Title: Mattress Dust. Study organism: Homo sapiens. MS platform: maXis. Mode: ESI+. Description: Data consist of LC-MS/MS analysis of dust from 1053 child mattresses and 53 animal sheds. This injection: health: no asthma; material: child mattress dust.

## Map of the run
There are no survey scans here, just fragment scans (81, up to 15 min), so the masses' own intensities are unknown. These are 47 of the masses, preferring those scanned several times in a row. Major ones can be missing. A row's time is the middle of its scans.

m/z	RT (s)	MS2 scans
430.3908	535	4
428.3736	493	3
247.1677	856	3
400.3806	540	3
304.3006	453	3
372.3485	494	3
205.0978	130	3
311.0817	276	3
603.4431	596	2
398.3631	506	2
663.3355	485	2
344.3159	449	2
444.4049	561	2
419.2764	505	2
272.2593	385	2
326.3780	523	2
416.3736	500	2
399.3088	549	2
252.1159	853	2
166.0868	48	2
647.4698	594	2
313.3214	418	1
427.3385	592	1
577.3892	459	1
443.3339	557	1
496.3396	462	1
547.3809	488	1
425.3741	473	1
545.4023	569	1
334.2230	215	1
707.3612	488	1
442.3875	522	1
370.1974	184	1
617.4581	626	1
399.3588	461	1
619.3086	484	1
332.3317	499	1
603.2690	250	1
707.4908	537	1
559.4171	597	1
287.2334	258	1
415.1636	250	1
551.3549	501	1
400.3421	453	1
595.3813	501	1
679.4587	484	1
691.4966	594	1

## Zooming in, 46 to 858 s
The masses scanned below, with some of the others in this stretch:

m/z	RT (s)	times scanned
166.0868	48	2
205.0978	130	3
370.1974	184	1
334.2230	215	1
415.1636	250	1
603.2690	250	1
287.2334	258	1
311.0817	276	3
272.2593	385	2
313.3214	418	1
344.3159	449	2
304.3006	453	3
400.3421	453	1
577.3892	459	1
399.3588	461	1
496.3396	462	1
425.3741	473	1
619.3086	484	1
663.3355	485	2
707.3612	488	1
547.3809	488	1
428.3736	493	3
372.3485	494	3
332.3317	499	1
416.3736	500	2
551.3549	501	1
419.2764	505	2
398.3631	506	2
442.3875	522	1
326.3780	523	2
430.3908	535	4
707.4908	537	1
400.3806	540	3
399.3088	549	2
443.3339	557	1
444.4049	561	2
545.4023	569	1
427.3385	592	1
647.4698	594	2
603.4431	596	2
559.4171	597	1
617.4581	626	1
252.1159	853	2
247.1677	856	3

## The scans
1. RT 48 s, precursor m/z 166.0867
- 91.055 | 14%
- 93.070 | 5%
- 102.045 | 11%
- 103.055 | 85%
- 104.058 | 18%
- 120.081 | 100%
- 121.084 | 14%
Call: [M+H]+ of C9H11NO2; a weak lead is Phenylalanine, NC(Cc1ccccc1)C(=O)O or something close to it.
Peak assignments:
91.055 = C7H7+ (C2H5NO2 lost)
93.070 = C7H9+ (C2H3NO2 lost)
103.055 = C8H7+ (CH5NO2 lost)
120.081 = C8H10N+ (CH2O2 lost)
Ranked candidates for C9H11NO2 [M+H]+:
Phenylalanine, NC(Cc1ccccc1)C(=O)O (0.36)
none of these (0.64)

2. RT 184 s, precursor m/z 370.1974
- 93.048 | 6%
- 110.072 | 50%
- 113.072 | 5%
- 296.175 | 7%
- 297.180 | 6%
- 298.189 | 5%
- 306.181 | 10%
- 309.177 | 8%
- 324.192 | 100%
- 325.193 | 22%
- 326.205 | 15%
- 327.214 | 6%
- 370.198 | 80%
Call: C17H28N3O6+; most likely C17H27N3O6 as [M+H]+. No structure assigned. Class: Carboxylic acids and derivatives.
Peak assignments:
110.072 = C5H8N3+
113.072 = C5H9N2O+
297.180 = C15H25N2O4+ (C2H3NO2 lost)
306.181 = C16H24N3O3+ (CH2O2 + H2O lost)
324.192 = C16H26N3O4+ (CH2O2 lost)
326.205 = C16H28N3O4+ (CO2 lost)
370.198 = C17H28N3O6+ precursor
Ranked candidates for C17H27N3O6 [M+H]+:
O=C(O)CCCCCCCCC(O)C(=O)NC(Cc1cnc[nH]1)C(=O)O (in silico) (0.09)
O=C(O)CCCCCCCC(O)CC(=O)NC(Cc1cnc[nH]1)C(=O)O (in silico) (0.05)
none of these (0.86)

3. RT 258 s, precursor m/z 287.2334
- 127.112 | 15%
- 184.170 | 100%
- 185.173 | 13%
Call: [M+H]+ of C15H30N2O3, probably carboxymethyl-dimethyl-[3-(octanoylamino)propyl]azanium, CCCCCCCC(=O)NCCC[N+](C)(C)CC(=O)[O-].
Peak assignments:
127.112 = C8H15O+
184.170 = C11H22NO+
Ranked candidates for C15H30N2O3 [M+H]+:
carboxymethyl-dimethyl-[3-(octanoylamino)propyl]azanium, CCCCCCCC(=O)NCCC[N+](C)(C)CC(=O)[O-] (0.82)
none of these (0.18)

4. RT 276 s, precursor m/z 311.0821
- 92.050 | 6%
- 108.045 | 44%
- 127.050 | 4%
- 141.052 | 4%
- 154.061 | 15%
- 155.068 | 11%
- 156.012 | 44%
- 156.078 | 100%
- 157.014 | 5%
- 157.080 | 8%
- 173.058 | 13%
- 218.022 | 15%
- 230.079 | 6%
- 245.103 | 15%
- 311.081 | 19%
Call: [M+H]+ of C12H14N4O4S, probably Sulfadimethoxine, COc1cc(NS(=O)(=O)c2ccc(N)cc2)nc(OC)n1. Class: Benzene and substituted derivatives.
Peak assignments:
92.050 = C6H6N+
108.045 = C6H6NO+
127.050 = C5H7N2O2+
154.061 = C6H8N3O2+
156.012 = C6H6NO2S+
156.078 = C6H10N3O2+
245.103 = C12H13N4O2+ (H2O2S lost)
311.081 = C12H15N4O4S+ precursor
Ranked candidates for C12H14N4O4S [M+H]+:
Sulfadimethoxine, COc1cc(NS(=O)(=O)c2ccc(N)cc2)nc(OC)n1 (0.79)
sulphamoprine, COc1cc(OC)nc(NS(=O)(=O)c2ccc(N)cc2)n1 (0.09)
Sulfadoxine, COc1ncnc(NS(=O)(=O)c2ccc(N)cc2)c1OC (0.05)
none of these (0.07)

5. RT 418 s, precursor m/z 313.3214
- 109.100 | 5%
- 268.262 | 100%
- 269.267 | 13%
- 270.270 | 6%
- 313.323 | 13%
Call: Likely N-[3-(dimethylamino)propyl]tetradecanamide, CCCCCCCCCCCCCC(=O)NCCCN(C)C or a close isomer (C19H40N2O, [M+H]+). Class: Fatty Acyls.
Peak assignments:
109.100 = C8H13+
268.262 = C17H34NO+ (C2H7N lost)
313.323 = C19H41N2O+ precursor

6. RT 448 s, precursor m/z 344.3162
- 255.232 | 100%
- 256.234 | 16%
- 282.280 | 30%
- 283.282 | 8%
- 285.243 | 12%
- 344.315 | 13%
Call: Tentative composition C20H42NO3+.
Peak assignments:
255.232 = C16H31O2+ (C4H11NO lost)
282.280 = C18H36NO+ (C2H6O2 lost)
285.243 = C17H33O3+ (C3H9N lost)
344.315 = C20H42NO3+ precursor

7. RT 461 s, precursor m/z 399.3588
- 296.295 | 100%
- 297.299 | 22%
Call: Likely pendecamaine, CCCCCCCCCCCCCCCC(=O)NCCC[N+](C)(C)CC(=O)[O-] or a close isomer (C23H46N2O3, [M+H]+). Class: Carboxylic acids and derivatives.
Peak assignments:
296.295 = C19H38NO+

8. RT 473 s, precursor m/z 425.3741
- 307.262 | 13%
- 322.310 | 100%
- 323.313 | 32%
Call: [M+H]+ of C25H48N2O3; a weak lead is CCCCCCCCC=CCCCCCCCC(=O)NCCC[N+](C)(C)CC(=O)[O-] or something close to it.
Peak assignments:
307.262 = C20H35O2+
322.310 = C21H40NO+

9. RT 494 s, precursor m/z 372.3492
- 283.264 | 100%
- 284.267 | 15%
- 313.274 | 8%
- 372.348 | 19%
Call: [M]+ of C22H46NO3; a weak lead is 2-hexadecanoyloxyethyl-(2-hydroxyethyl)-dimethylazanium, CCCCCCCCCCCCCCCC(=O)OCC[N+](C)(C)CCO or something close to it. Class: Organonitrogen compounds.
Peak assignments:
283.264 = C18H35O2+ (C4H11NO lost)
313.274 = C19H37O3+ (C3H9N lost)
372.348 = C22H46NO3+ precursor

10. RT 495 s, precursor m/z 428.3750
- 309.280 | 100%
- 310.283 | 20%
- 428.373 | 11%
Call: [M]+ of C25H50NO4; a weak lead is CCCCCCCCC=CCCCCCCCC(=O)OCC[N+](C)(CCO)CCO or something close to it.
Peak assignments:
309.280 = C20H37O2+
428.373 = C25H50NO4+ precursor

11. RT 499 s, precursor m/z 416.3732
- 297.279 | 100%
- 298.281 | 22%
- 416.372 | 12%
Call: Tentative composition C24H50NO4+.
Peak assignments:
297.279 = C19H37O2+
416.372 = C24H50NO4+ precursor
Ranked candidates for C24H50NO4 [M]+:
CCCCCCCCCCCCCCCCC(=O)OCC[N+](C)(CCO)CCO (in silico) (0.11)
none of these (0.89)

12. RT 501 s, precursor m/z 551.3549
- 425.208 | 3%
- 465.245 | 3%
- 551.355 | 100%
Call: Tentative composition C31H51O8+. This scan alone may not settle the call.

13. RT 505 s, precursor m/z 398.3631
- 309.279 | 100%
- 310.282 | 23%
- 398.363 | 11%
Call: [M]+ of C24H48NO3; a weak lead is CCCCCCCCC=CCCCCCCCC(=O)OCC[N+](C)(C)CCO or something close to it. Class: Fatty Acyls.
Peak assignments:
309.279 = C20H37O2+ (C4H11NO lost)
398.363 = C24H48NO3+ precursor

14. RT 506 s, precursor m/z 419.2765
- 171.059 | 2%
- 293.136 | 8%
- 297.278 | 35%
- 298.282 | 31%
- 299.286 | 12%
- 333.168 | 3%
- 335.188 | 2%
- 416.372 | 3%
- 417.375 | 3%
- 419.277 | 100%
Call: Tentative composition C23H40NaO5+. Another ion of the same compound would help confirm this.
Peak assignments:
293.136 = C14H22NaO5+
297.278 = C19H37O2+
333.168 = C17H26NaO5+ (C6H14 lost)
419.277 = C23H40NaO5+ precursor

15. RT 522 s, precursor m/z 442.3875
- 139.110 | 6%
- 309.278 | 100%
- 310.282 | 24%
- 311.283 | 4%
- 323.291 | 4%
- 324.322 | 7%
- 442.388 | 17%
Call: Tentative composition C26H52NO4+. This scan alone may not settle the call.
Peak assignments:
139.110 = C9H15O+
309.278 = C20H37O2+
323.291 = C21H39O2+
442.388 = C26H52NO4+ precursor

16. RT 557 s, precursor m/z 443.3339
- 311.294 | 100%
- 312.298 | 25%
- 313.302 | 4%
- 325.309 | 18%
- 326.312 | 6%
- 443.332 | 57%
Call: C23H48NaO6+; most likely C23H48O6 as [M+Na]+. No structure assigned. Class: Organooxygen compounds. Another ion of the same compound would help confirm this.
Peak assignments:
311.294 = C20H39O2+
325.309 = C21H41O2+
443.332 = C23H48NaO6+ precursor

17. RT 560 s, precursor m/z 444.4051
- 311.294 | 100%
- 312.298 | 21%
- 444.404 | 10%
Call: Tentative composition C26H54NO4+.
Peak assignments:
311.294 = C20H39O2+
444.404 = C26H54NO4+ precursor
Ranked candidates for C26H54NO4 [M]+:
CCCCCCCCCCCCCCCCCC(=O)OCC[N+](C)(C)CCOCCO (in silico) (0.11)
none of these (0.89)

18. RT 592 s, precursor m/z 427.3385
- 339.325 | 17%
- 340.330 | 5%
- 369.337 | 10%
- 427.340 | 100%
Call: [M+Na]+ of C23H48O5; a weak lead is 2-[2-[2-(2-pentadecoxyethoxy)ethoxy]ethoxy]ethanol, CCCCCCCCCCCCCCCOCCOCCOCCOCCO or something close to it. Another ion of the same compound would help confirm this.
Peak assignments:
339.325 = C22H43O2+
369.337 = C23H45O3+
427.340 = C23H48NaO5+ precursor

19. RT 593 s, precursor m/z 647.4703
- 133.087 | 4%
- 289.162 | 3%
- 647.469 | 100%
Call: C33H68NaO10+; most likely C33H68O10 as [M+Na]+. No structure assigned. This scan alone may not settle the call.
Peak assignments:
133.087 = C6H13O3+
647.469 = C33H68NaO10+ precursor
Ranked candidates for C33H68O10 [M+Na]+:
CCCCCCCCCCCCCCCOCCOCCOCCOCCOCCOCCOCCOCCOCCO (0.17)
CCCCCCCCCCCCOCC(C)OCC(C)OCC(C)OCCOCCOCCOCCOCCOCCO (0.07)
CCCCCCCCCCCCCOCCOCCOCCOCCOCCOCCOCCOCCOCCOCC (0.06)
none of these (0.70)

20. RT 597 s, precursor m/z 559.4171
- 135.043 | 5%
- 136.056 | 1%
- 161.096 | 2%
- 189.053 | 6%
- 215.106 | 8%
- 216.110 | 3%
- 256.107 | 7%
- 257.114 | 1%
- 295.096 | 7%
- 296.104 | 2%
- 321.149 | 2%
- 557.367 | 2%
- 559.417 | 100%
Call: Tentative composition C29H60NaO8+. This scan alone may not settle the call.

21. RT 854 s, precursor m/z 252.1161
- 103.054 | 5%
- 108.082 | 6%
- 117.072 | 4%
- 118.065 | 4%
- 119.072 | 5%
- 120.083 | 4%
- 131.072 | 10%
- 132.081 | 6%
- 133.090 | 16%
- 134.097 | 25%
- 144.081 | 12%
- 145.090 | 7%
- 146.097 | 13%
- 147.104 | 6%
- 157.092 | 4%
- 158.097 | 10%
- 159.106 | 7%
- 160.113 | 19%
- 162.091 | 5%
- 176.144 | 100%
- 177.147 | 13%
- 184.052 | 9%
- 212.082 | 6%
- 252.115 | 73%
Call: Fragments with one fitting formula: 108.082 C7H10N+. Formula candidates: C12H18N3OS+, score 0.37.

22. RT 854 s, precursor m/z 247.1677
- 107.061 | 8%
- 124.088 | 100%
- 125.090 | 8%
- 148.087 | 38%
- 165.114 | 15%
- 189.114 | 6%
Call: Tentative composition C12H19N6+.
Peak assignments:
107.061 = C6H7N2+
124.088 = C6H10N3+
148.087 = C8H10N3+ (C4H9N3 lost)
165.114 = C8H13N4+ (C4H6N2 lost)
189.114 = C10H13N4+ (C2H6N2 lost)

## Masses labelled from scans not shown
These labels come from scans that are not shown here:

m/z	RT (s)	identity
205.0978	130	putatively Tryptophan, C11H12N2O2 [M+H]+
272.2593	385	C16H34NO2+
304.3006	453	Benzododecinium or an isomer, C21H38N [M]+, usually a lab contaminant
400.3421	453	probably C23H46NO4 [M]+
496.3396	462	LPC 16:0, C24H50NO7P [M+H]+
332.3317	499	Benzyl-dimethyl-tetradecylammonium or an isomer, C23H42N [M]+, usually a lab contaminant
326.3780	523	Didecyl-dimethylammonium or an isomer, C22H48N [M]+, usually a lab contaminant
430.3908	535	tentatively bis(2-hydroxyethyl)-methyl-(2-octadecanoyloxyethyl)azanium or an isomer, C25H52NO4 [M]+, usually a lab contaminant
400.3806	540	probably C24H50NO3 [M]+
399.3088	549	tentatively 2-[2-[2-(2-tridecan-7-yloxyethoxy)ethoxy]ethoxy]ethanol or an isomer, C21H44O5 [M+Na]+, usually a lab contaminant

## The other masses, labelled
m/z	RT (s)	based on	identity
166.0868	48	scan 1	tentatively Phenylalanine or an isomer, C9H11NO2 [M+H]+
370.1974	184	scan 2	probably C17H27N3O6 [M+H]+
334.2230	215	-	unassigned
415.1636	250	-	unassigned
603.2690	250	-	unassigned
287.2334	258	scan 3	likely carboxymethyl-dimethyl-[3-(octanoylamino)propyl]azanium, C15H30N2O3 [M+H]+, usually a lab contaminant
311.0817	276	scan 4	likely Sulfadimethoxine, C12H14N4O4S [M+H]+, often an added standard
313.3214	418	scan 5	likely N-[3-(dimethylamino)propyl]tetradecanamide or an isomer, C19H40N2O [M+H]+, usually a lab contaminant
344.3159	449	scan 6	tentatively C20H42NO3+
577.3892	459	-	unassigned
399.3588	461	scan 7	likely pendecamaine or an isomer, C23H46N2O3 [M+H]+, usually a lab contaminant
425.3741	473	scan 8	tentatively CCCCCCCCC=CCCCCCCCC(=O)NCCC[N+](C)(C)CC(=O)[O-] or an isomer, C25H48N2O3 [M+H]+, usually a lab contaminant
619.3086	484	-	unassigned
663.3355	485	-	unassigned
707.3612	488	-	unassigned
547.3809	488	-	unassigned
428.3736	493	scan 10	tentatively CCCCCCCCC=CCCCCCCCC(=O)OCC[N+](C)(CCO)CCO or an isomer, C25H50NO4 [M]+, usually a lab contaminant
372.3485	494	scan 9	tentatively 2-hexadecanoyloxyethyl-(2-hydroxyethyl)-dimethylazanium or an isomer, C22H46NO3 [M]+
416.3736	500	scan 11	tentatively C24H50NO4+
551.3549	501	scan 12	tentatively C31H51O8+
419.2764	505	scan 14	tentatively C23H40NaO5+
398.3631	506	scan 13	tentatively CCCCCCCCC=CCCCCCCCC(=O)OCC[N+](C)(C)CCO or an isomer, C24H48NO3 [M]+, usually a lab contaminant
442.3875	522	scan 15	tentatively C26H52NO4+
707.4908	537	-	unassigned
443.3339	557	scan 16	probably C23H48O6 [M+Na]+
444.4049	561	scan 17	tentatively C26H54NO4+
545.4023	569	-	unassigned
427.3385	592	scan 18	tentatively 2-[2-[2-(2-pentadecoxyethoxy)ethoxy]ethoxy]ethanol or an isomer, C23H48O5 [M+Na]+, usually a lab contaminant
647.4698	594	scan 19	probably C33H68O10 [M+Na]+
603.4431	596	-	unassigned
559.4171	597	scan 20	tentatively C29H60NaO8+
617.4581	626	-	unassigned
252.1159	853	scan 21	unassigned
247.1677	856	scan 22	tentatively C12H19N6+